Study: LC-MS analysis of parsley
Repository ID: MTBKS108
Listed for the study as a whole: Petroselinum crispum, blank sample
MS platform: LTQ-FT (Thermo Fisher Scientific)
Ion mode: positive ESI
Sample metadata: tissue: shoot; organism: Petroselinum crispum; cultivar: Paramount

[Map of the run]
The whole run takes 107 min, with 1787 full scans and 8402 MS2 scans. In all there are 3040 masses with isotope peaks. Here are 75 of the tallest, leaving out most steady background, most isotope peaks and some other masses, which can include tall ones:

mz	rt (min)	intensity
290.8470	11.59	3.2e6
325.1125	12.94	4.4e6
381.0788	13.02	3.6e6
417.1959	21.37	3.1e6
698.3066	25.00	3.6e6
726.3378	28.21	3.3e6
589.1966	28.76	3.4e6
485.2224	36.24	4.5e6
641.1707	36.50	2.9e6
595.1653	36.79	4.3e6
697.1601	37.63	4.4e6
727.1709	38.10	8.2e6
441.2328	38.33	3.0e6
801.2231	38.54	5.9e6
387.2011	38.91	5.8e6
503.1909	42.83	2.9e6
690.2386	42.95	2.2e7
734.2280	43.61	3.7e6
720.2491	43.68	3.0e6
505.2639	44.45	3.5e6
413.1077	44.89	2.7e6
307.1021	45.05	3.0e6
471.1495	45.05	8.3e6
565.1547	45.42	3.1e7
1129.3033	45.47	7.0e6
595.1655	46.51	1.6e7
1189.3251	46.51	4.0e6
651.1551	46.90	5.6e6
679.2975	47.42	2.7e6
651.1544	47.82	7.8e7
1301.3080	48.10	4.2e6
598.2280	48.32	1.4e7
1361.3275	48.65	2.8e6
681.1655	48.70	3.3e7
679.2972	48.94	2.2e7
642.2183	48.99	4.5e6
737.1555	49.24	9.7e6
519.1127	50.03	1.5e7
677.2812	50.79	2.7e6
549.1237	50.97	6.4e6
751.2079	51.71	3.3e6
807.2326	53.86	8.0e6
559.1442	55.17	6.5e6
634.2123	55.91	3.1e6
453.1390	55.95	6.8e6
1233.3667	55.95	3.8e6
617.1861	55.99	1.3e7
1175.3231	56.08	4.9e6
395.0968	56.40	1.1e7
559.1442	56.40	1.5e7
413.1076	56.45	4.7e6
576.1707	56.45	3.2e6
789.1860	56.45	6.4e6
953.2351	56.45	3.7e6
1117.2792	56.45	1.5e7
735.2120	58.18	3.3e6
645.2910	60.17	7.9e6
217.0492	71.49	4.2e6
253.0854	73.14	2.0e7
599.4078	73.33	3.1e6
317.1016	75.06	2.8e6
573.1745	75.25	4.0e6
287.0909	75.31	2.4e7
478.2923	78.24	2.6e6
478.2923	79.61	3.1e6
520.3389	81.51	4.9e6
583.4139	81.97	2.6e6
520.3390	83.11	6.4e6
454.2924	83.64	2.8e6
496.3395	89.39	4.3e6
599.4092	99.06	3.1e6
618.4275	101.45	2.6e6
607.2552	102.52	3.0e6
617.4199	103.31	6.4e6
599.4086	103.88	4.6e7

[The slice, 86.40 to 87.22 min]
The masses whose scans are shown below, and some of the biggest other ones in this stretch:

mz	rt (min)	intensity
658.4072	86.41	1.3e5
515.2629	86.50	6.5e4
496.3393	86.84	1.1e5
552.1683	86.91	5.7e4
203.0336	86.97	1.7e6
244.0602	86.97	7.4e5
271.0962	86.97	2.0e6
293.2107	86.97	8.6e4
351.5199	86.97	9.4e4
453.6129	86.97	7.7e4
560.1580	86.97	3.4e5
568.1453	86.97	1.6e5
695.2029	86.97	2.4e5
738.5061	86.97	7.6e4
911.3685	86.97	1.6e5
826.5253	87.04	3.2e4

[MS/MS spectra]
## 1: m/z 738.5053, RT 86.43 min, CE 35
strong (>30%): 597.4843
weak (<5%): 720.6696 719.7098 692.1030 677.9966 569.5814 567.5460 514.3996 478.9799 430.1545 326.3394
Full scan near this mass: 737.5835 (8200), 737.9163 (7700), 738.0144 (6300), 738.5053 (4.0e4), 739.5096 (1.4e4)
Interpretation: PE 36:5, C41H72NO8P, [M+H]+; phosphatidylethanolamine by its class-specific fragments.

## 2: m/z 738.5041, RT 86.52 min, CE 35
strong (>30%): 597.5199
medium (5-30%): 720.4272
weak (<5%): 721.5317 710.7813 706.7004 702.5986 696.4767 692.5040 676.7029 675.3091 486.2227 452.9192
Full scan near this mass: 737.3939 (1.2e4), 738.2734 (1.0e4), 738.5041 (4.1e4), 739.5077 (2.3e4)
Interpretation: Tentative composition C41H73NO8P+. This scan alone may not settle the call.

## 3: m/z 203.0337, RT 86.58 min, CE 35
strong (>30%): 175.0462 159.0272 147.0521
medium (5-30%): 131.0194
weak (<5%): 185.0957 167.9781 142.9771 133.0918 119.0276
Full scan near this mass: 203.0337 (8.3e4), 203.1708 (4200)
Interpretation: Reads as inorganic or metal-containing ion. This scan alone may not settle the call.

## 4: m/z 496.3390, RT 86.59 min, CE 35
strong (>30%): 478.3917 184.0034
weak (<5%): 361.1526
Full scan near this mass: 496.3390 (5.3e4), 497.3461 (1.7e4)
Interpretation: Tentative composition C24H51NO7P+.

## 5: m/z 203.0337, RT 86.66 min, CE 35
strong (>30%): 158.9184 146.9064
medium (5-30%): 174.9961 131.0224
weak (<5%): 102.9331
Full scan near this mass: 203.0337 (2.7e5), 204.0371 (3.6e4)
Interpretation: Reads as inorganic or metal-containing ion. This scan alone may not settle the call.

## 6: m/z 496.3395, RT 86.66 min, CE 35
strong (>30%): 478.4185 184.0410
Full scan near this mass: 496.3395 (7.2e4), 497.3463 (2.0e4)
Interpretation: Tentative composition C24H51NO7P+. This scan alone may not settle the call.

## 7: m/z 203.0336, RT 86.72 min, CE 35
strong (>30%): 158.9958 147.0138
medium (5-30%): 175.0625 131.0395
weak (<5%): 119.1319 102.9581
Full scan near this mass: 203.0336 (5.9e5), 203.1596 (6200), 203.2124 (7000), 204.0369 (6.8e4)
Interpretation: Reads as inorganic or metal-containing ion. This scan alone may not settle the call.

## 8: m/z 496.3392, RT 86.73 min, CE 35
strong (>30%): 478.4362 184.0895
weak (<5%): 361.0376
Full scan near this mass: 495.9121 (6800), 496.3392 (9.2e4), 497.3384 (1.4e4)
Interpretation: Tentative composition C24H51NO7P+.

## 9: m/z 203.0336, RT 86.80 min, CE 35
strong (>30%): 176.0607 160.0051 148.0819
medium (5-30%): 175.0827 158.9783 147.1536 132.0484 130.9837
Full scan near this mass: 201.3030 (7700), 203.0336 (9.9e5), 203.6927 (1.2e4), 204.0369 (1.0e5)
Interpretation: Reads as inorganic or metal-containing ion. This scan alone may not settle the call.

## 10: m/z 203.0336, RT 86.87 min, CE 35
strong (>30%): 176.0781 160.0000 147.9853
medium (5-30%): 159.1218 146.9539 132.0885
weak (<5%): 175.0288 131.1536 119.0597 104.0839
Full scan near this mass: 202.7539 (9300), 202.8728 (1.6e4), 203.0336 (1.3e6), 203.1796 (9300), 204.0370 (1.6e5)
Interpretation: The ion is C11H7O4+. This scan alone may not settle the call. Much of the strong signal is not assigned to this ion.

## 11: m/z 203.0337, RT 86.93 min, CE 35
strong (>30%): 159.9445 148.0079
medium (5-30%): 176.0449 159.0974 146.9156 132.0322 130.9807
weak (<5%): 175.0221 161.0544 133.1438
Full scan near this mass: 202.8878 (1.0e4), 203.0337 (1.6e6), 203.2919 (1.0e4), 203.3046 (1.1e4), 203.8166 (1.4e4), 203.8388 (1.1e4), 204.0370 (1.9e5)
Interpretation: The ion is C11H7O4+. This scan alone may not settle the call. Much of the strong signal is not assigned to this ion.

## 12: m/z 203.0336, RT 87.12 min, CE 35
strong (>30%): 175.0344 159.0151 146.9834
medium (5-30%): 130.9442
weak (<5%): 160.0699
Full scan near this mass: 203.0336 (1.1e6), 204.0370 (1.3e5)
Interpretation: The ion is C11H7O4+. This scan alone may not settle the call. Much of the strong signal is not assigned to this ion.

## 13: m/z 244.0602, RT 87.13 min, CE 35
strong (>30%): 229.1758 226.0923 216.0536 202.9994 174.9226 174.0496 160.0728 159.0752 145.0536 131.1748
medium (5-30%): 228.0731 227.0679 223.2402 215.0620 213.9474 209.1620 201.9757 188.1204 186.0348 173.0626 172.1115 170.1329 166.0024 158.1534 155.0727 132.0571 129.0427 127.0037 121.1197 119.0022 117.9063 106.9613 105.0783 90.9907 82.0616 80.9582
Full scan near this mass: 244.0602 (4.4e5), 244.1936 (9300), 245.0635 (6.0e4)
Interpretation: The ion is C13H10NO4+. Another ion of the same compound would help confirm this. Much of the strong signal is not assigned to this ion.

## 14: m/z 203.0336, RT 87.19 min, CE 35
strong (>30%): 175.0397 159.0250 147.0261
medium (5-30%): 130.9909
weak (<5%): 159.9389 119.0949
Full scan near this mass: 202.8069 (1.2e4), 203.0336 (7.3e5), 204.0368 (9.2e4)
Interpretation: The ion is C11H7O4+. This scan alone may not settle the call. Much of the strong signal is not assigned to this ion.

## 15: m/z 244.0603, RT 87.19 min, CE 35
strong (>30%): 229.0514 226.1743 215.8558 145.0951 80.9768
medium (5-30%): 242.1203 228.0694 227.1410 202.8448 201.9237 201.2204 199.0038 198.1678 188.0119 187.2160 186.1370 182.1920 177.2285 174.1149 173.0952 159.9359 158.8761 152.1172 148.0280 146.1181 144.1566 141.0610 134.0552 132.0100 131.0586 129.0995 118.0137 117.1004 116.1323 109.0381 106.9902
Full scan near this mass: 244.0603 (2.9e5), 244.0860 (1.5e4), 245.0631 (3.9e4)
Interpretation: Tentative composition C13H10NO4+. Another ion of the same compound would help confirm this. Much of the strong signal is not assigned to this ion.

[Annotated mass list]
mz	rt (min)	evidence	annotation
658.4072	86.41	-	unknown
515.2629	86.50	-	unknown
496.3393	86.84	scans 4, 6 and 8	tentatively C24H51NO7P+
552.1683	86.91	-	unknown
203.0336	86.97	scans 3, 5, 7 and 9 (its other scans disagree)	probably an inorganic or metal-containing ion
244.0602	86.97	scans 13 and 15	probably C13H10NO4+ (the spectrum may be mixed)
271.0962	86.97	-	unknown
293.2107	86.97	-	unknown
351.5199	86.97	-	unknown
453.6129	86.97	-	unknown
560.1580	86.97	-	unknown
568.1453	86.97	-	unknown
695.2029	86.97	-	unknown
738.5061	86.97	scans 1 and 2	PE 36:5, C41H72NO8P [M+H]+
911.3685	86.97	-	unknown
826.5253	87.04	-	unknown